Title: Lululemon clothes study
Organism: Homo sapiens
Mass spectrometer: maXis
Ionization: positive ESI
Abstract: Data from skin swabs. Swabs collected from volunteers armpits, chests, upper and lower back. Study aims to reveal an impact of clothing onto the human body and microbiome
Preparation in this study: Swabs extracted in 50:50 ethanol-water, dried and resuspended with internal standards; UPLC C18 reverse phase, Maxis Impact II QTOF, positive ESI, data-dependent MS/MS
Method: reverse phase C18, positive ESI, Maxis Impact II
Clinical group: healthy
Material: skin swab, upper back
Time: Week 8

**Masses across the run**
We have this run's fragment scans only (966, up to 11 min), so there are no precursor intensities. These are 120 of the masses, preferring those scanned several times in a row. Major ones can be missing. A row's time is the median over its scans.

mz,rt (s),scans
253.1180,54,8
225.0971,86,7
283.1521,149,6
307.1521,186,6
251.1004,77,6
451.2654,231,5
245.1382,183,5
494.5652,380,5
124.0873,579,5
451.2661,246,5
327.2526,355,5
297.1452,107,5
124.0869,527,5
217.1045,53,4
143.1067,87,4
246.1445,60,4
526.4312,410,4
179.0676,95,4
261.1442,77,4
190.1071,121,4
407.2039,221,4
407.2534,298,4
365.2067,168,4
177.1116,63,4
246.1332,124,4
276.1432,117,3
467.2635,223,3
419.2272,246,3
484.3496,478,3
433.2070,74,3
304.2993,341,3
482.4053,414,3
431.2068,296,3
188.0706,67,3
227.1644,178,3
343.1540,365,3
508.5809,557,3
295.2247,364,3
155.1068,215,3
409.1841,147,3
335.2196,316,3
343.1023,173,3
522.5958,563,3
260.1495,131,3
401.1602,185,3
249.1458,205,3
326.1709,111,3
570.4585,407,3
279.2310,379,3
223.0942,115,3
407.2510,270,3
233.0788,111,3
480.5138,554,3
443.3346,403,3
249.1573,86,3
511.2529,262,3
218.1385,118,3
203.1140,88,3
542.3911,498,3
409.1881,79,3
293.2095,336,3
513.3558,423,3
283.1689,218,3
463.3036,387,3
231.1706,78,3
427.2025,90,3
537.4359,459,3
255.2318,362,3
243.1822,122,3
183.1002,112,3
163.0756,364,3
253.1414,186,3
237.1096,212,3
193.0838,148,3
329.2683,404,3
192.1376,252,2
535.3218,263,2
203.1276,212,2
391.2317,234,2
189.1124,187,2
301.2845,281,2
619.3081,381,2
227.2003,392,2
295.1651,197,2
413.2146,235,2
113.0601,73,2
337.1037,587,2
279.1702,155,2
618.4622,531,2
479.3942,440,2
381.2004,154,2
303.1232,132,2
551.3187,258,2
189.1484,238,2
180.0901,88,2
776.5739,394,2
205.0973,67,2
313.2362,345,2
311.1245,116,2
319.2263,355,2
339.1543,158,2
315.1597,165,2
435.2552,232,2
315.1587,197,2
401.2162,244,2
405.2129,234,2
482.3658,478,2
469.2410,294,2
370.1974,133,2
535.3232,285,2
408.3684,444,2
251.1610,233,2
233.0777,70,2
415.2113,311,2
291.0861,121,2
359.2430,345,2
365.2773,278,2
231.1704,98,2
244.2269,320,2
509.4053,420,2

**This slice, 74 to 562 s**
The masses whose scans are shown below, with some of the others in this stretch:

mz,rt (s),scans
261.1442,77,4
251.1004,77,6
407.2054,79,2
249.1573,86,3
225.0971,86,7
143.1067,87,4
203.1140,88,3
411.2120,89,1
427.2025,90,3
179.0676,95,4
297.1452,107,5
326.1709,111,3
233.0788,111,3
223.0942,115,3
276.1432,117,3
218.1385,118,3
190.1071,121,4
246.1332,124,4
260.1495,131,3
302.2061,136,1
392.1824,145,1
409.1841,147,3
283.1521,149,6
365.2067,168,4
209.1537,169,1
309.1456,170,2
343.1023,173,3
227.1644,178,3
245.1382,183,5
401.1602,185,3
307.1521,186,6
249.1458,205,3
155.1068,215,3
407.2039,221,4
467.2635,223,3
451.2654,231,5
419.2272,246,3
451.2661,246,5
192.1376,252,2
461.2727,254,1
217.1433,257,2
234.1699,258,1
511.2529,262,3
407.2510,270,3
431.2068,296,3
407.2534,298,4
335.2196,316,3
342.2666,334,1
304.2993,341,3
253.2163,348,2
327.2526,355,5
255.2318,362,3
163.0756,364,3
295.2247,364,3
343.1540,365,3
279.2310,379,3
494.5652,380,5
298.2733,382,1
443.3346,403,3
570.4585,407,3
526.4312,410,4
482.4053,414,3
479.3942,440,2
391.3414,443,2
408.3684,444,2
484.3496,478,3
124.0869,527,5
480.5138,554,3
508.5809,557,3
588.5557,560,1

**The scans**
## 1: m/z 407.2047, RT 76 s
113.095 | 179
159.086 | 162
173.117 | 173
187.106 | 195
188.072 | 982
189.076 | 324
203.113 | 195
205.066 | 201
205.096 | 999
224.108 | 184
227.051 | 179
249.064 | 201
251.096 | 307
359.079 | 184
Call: Unassigned.

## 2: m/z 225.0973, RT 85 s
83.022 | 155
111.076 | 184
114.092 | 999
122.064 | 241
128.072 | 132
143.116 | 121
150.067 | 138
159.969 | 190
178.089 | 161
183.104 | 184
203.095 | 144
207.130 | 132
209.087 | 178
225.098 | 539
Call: [M+Na]+ of C7H14N4O3; a weak lead is Dinotefuran, CNC(=NCC1CCOC1)N[N+](=O)[O-] or something close to it. Estimated probability 0.62. Likely class: Organonitrogen compounds. This ion alone may not settle the call.
Annotated peaks: 225.098 precursor; 150.067 C7H8N3O+; 128.072 C6H10NO2+ loss of CH4N3NaO; 114.092 C6H12NO+

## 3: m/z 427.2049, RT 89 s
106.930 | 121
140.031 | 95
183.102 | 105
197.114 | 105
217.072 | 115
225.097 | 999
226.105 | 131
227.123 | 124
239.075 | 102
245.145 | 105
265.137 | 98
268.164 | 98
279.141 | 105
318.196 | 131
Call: Elutes with scan 2, and the two masses fit one molecule, C7H14N4O3, as [M+Na]+ there and [2M+Na]+ here. Without that clue: No annotation.

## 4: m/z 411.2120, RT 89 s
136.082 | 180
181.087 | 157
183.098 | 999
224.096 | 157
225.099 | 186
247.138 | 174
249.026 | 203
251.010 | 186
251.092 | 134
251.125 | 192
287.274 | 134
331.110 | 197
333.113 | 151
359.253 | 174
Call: No annotation.

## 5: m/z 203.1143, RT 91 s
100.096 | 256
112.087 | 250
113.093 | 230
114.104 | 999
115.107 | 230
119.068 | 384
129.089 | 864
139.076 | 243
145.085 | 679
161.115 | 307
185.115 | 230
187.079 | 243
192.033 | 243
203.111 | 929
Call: Comes out with scan 2, and the two masses fit one molecule, C7H14N4O3, as [M+Na]+ there and [M+H]+ here. So this ion is probably C7H15N4O3+.
Annotated peaks: 114.104 C5H12N3+ loss of C2H3NO3; 112.087 C5H10N3+ loss of C2H5NO3

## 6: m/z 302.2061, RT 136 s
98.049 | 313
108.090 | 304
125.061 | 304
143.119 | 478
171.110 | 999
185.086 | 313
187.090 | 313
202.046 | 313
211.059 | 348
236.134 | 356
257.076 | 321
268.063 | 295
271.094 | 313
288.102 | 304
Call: No confident match or formula.

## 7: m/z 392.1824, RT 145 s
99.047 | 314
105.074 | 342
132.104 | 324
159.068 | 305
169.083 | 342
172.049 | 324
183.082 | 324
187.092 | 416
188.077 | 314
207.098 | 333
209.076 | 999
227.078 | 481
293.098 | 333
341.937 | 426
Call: By mass alone: 132.104 C6H14NO2+.

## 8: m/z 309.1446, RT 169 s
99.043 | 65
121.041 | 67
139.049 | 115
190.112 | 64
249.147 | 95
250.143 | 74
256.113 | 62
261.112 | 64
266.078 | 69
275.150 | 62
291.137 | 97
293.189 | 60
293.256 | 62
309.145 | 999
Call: Best ion formula, uncertain: C15H21N2O5+. This spectrum alone may not be enough to confirm it. Estimated probability 0.68.
Annotated peaks: 309.145 precursor; 291.137 C15H19N2O4+ loss of H2O; 250.143 C14H20NO3+ loss of CHNO2; 139.049 C6H7N2O2+; 121.041 C6H5N2O+; 99.043 C5H7O2+

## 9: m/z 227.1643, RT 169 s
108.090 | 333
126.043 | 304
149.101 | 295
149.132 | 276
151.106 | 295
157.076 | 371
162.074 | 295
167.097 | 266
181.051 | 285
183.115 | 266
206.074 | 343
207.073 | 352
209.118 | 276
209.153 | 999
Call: Best ion formula, uncertain: C13H23O3+. Much of the strong signal is not assigned to this ion.

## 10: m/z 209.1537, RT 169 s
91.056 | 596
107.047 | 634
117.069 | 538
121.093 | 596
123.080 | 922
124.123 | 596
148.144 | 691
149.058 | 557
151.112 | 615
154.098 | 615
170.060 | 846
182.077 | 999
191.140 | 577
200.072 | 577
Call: Best ion formula, uncertain: C13H21O2+.

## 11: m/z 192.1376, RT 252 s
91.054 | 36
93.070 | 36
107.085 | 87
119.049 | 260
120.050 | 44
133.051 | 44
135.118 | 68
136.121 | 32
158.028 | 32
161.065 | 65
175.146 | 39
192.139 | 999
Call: Composition C12H18NO+; not identified further. Estimated probability 1.00. Likely class: Benzene and substituted derivatives.
Annotated peaks: 192.139 precursor; 135.118 C10H15+ loss of C2H3NO; 119.049 C8H7O+ loss of C4H11N; 107.085 C8H11+ loss of C4H7NO; 93.070 C7H9+ loss of C5H9NO; 91.054 C7H7+

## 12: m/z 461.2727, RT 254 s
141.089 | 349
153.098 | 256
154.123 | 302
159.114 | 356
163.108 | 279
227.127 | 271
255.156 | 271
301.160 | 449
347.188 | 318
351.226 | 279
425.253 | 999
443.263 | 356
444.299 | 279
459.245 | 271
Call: Precursor loses H2O to 443.263, 2 H2O to 425.253.

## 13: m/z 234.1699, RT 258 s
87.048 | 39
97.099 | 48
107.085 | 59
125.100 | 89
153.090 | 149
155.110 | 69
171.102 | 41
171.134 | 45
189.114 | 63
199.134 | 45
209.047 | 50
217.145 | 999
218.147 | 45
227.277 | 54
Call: [M+NH4]+ of C11H20O4; best candidate, uncertain: azelaic acid monoethyl ester, CCOC(=O)CCCCCCCC(=O)O. Estimated probability 0.66.
Annotated peaks: 217.145 C11H21O4+ loss of NH3; 199.134 C11H19O3+ loss of H2O + NH3; 189.114 C9H17O4+ loss of C2H7N; 171.102 C9H15O3+; 153.090 C9H13O2+; 107.085 C8H11+
Possible structures for C11H20O4 [M+NH4]+ (probability): azelaic acid monoethyl ester, CCOC(=O)CCCCCCCC(=O)O, p=66%; other, p=34%

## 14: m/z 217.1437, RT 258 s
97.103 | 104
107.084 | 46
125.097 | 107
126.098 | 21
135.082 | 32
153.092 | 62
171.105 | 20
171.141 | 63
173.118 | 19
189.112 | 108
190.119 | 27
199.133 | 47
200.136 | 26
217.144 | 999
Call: Elutes with scan 13, and the two masses fit one molecule, C11H20O4, as [M+NH4]+ there and [M+H]+ here. The ion is then C11H21O4+.
Annotated peaks: 217.144 precursor; 199.133 C11H19O3+ loss of H2O; 189.112 C9H17O4+ loss of C2H4; 173.118 C9H17O3+ loss of C2H4O; 153.092 C9H13O2+; 125.097 C8H13O+ loss of C3H8O3; 107.084 C8H11+; 97.103 C7H13+

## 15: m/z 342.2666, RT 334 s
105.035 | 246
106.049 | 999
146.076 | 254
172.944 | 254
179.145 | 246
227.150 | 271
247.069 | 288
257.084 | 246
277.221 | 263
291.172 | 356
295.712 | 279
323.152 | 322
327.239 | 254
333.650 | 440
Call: Best ion formula, uncertain: C19H36NO4+. This scan alone may not settle the call.

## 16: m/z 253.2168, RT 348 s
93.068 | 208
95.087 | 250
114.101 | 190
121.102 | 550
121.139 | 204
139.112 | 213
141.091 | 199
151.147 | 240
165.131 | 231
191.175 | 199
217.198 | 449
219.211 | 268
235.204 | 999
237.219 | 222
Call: Composition C16H29O2+; not identified further. Estimated probability 0.97.
Annotated peaks: 235.204 C16H27O+ loss of H2O; 217.198 C16H25+ loss of 2 H2O; 151.147 C11H19+; 141.091 C8H13O2+; 139.112 C9H15O+; 121.102 C9H13+; 95.087 C7H11+

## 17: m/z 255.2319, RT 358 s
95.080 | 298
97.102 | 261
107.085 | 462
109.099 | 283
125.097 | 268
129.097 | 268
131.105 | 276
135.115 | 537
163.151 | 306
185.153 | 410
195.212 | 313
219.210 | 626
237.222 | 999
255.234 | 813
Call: Composition C16H31O2+; not identified further. Estimated probability 1.00.
Annotated peaks: 255.234 precursor; 237.222 C16H29O+ loss of H2O; 219.210 C16H27+ loss of 2 H2O; 195.212 C14H27+ loss of C2H4O2; 185.153 C11H21O2+ loss of C5H10; 131.105 C7H15O2+; 125.097 C8H13O+; 107.085 C8H11+; 97.102 C7H13+

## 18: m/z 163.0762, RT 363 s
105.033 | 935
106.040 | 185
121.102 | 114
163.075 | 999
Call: Composition C10H11O2+; not identified further. Estimated probability 1.00.
Annotated peaks: 163.075 precursor; 105.033 C7H5O+ loss of C3H6O
Possible structures (probability): Allyl benzoate, C=CCOC(=O)c1ccccc1 as [M+H]+, p=18%; Benzoylacetone, CC(=O)CC(=O)c1ccccc1 as [M+H]+, p=11%; 3-hydroxypropyl benzoate, O=C(OCCCO)c1ccccc1 as [M+H-H2O]+, p=6%; other, p=65%

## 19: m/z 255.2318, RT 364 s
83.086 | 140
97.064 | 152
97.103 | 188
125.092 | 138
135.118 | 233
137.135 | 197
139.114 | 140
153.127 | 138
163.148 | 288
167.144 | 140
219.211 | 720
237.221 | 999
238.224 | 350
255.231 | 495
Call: Composition C16H31O2+; not identified further. Estimated probability 1.00.
Annotated peaks: 255.231 precursor; 237.221 C16H29O+ loss of H2O; 219.211 C16H27+ loss of 2 H2O; 167.144 C11H19O+ loss of C5H12O; 153.127 C10H17O+; 135.118 C10H15+; 97.103 C7H13+; 97.064 C6H9O+; 83.086 C6H11+

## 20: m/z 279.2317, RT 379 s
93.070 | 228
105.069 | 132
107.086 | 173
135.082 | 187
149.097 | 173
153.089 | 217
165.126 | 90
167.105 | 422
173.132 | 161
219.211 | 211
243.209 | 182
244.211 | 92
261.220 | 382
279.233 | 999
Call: Composition C18H31O2+; not identified further. Estimated probability 1.00. Likely class: Fatty Acyls.
Annotated peaks: 279.233 precursor; 261.220 C18H29O+ loss of H2O; 243.209 C18H27+ loss of 2 H2O; 219.211 C16H27+ loss of C2H4O2; 167.105 C10H15O2+; 165.126 C11H17O+; 153.089 C9H13O2+; 149.097 C10H13O+; 135.082 C9H11O+; 107.086 C8H11+; 105.069 C8H9+; 93.070 C7H9+

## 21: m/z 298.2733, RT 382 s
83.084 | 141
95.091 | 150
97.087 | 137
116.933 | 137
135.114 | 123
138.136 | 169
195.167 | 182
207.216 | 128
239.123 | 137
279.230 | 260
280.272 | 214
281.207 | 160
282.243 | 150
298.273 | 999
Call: Best ion formula, uncertain: C18H36NO2+.

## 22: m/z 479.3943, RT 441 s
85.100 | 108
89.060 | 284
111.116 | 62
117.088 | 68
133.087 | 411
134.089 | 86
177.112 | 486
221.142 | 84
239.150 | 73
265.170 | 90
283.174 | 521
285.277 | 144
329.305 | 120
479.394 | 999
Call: Likely formula C26H54O7 ([M+H]+, ion C26H55O7+). Estimated probability 0.95. Likely class: Organooxygen compounds.
Annotated peaks: 479.394 precursor; 329.305 C20H41O3+; 285.277 C18H37O2+; 283.174 C12H27O7+; 239.150 C10H23O6+; 111.116 C8H15+; 85.100 C6H13+
Possible structures for C26H54O7 [M+H]+ (probability): 3,6,9,12,15,18-Hexaoxadotriacontan-1-ol, CCCCCCCCCCCCCCOCCOCCOCCOCCOCCOCCO, p=47%; other, p=53%

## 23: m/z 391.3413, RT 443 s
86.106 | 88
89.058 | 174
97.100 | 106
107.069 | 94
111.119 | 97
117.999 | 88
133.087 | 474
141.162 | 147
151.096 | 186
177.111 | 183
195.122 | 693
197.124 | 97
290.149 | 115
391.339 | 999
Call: Likely formula C22H46O5 ([M+H]+, ion C22H47O5+). Estimated probability 0.91.
Annotated peaks: 391.339 precursor; 195.122 C8H19O5+; 151.096 C6H15O4+; 107.069 C4H11O3+; 97.100 C7H13+
Possible structures for C22H46O5 [M+H]+ (probability): 2-[2-[2-(2-tetradecoxyethoxy)ethoxy]ethoxy]ethanol, CCCCCCCCCCCCCCOCCOCCOCCOCCO, p=30%; 2-[2-[2-(2-tetradecan-6-yloxyethoxy)ethoxy]ethoxy]ethanol, CCCCCCCCC(CCCCC)OCCOCCOCCOCCO, p=7%; 2-[2-[2-(2-tetradecan-7-yloxyethoxy)ethoxy]ethoxy]ethanol, CCCCCCCC(CCCCCC)OCCOCCOCCOCCO, p=6%; 1-[2-[2-[2-(2-hexoxyethoxy)ethoxy]ethoxy]ethoxy]octane, CCCCCCCCOCCOCCOCCOCCOCCCCCC, p=6%; 2-[2-[2-(2-tetradecan-4-yloxyethoxy)ethoxy]ethoxy]ethanol, CCCCCCCCCCC(CCC)OCCOCCOCCOCCO, p=5%; other, p=46%

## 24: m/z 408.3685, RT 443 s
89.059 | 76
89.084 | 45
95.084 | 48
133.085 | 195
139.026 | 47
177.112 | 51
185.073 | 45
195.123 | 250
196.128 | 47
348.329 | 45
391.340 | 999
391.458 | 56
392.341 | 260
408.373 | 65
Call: Comes out with scan 23, and the two masses fit one molecule, C22H46O5, as [M+H]+ there and [M+NH4]+ here. [M+NH4]+ of C22H46O5; a weak lead is 2-[2-[2-(2-tetradecoxyethoxy)ethoxy]ethoxy]ethanol, CCCCCCCCCCCCCCOCCOCCOCCOCCO or something close to it. Estimated probability 0.58. Likely class: Organooxygen compounds.
Annotated peaks: 408.373 precursor; 391.340 C22H47O5+ loss of NH3; 195.123 C8H19O5+; 95.084 C7H11+

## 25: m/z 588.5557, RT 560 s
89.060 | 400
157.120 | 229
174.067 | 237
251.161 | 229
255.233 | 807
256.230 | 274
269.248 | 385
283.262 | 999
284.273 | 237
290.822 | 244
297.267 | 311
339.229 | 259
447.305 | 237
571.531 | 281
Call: Formula candidates: C35H74NO5+, score 0.60. Top candidate: [M+NH4]+ of C35H70O5. Assuming C35H74NO5+: peaks explained: 571.531 C35H71O5+, 283.262 C18H35O2+, 269.248 C17H33O2+, 256.230 C15H30NO2+, 255.233 C16H31O2+. Precursor loses NH3 to 571.531.

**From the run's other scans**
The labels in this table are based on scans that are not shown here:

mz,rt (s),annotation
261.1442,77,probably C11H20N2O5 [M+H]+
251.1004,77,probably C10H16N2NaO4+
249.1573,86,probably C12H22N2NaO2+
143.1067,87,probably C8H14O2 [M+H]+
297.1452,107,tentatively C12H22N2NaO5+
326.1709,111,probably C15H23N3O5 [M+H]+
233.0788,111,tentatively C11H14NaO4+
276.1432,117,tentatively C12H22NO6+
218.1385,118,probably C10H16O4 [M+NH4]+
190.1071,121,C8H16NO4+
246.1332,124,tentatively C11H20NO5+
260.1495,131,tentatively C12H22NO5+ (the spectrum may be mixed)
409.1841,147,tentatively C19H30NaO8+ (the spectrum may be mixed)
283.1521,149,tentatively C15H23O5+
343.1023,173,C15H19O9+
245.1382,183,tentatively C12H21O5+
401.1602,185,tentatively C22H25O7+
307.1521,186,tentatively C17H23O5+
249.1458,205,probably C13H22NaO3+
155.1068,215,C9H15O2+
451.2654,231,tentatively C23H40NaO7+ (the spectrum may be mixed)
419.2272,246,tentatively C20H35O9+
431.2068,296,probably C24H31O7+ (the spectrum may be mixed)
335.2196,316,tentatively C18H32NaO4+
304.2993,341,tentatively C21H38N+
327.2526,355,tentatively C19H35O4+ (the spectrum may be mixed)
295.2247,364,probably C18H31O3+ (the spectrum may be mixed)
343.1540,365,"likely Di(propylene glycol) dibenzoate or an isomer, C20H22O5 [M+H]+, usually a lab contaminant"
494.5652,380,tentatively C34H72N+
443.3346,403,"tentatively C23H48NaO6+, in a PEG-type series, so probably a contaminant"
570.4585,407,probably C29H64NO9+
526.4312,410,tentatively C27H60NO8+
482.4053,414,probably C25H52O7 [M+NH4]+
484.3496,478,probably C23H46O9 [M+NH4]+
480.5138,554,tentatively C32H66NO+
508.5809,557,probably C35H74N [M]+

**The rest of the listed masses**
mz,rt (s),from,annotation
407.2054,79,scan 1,not assigned
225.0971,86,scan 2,"tentatively Dinotefuran or an isomer, C7H14N4O3 [M+Na]+"
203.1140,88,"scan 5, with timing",probably [M+H]+ of the molecule that gives 225.0971 (tentatively Dinotefuran or an isomer)
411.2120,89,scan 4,not assigned
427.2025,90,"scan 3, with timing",probably [2M+Na]+ of the molecule that gives 225.0971 (tentatively Dinotefuran or an isomer)
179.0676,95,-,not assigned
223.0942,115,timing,probably [M+Na]+ of the molecule that gives 218.1385 (C10H16O4)
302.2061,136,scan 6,not assigned
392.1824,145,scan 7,not assigned
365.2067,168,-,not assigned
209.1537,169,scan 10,tentatively C13H21O2+
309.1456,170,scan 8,tentatively C15H21N2O5+
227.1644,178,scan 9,tentatively C13H23O3+ (the spectrum may be mixed)
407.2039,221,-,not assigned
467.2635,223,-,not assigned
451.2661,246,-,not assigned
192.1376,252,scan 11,C12H18NO+
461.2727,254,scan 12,not assigned
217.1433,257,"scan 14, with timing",probably [M+H]+ of the molecule that gives 234.1699 (tentatively azelaic acid monoethyl ester)
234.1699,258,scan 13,"tentatively azelaic acid monoethyl ester, C11H20O4 [M+NH4]+"
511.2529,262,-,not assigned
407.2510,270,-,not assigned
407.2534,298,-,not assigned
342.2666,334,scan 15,tentatively C19H36NO4+
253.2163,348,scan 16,C16H29O2+
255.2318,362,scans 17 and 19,C16H31O2+
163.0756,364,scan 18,C10H11O2+
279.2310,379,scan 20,C18H31O2+
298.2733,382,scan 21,tentatively C18H36NO2+
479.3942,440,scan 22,probably C26H54O7 [M+H]+
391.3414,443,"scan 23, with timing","probably [M+H]+ of the molecule that gives 408.3684 (C22H46O5), usually a lab contaminant"
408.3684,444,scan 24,"tentatively 2-[2-[2-(2-tetradecoxyethoxy)ethoxy]ethoxy]ethanol or an isomer, C22H46O5 [M+NH4]+, usually a lab contaminant"
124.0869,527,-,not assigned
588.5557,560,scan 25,not assigned

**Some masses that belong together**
- At 86 s, 3 masses probably come from one molecule, tentatively Dinotefuran or an isomer (C7H14N4O3): 225.0971 [M+Na]+, 203.1140 [M+H]+ and 427.2025 [2M+Na]+.
- At 118 s, 2 masses probably come from one molecule, C10H16O4: 218.1385 [M+NH4]+ and 223.0942 [M+Na]+.
- At 258 s, 2 masses probably come from one molecule, tentatively azelaic acid monoethyl ester (C11H20O4): 234.1699 [M+NH4]+ and 217.1433 [M+H]+.
- At 444 s, 2 masses probably come from one molecule, tentatively 2-[2-[2-(2-tetradecoxyethoxy)ethoxy]ethoxy]ethanol or an isomer (C22H46O5), usually a lab contaminant: 408.3684 [M+NH4]+ and 391.3414 [M+H]+.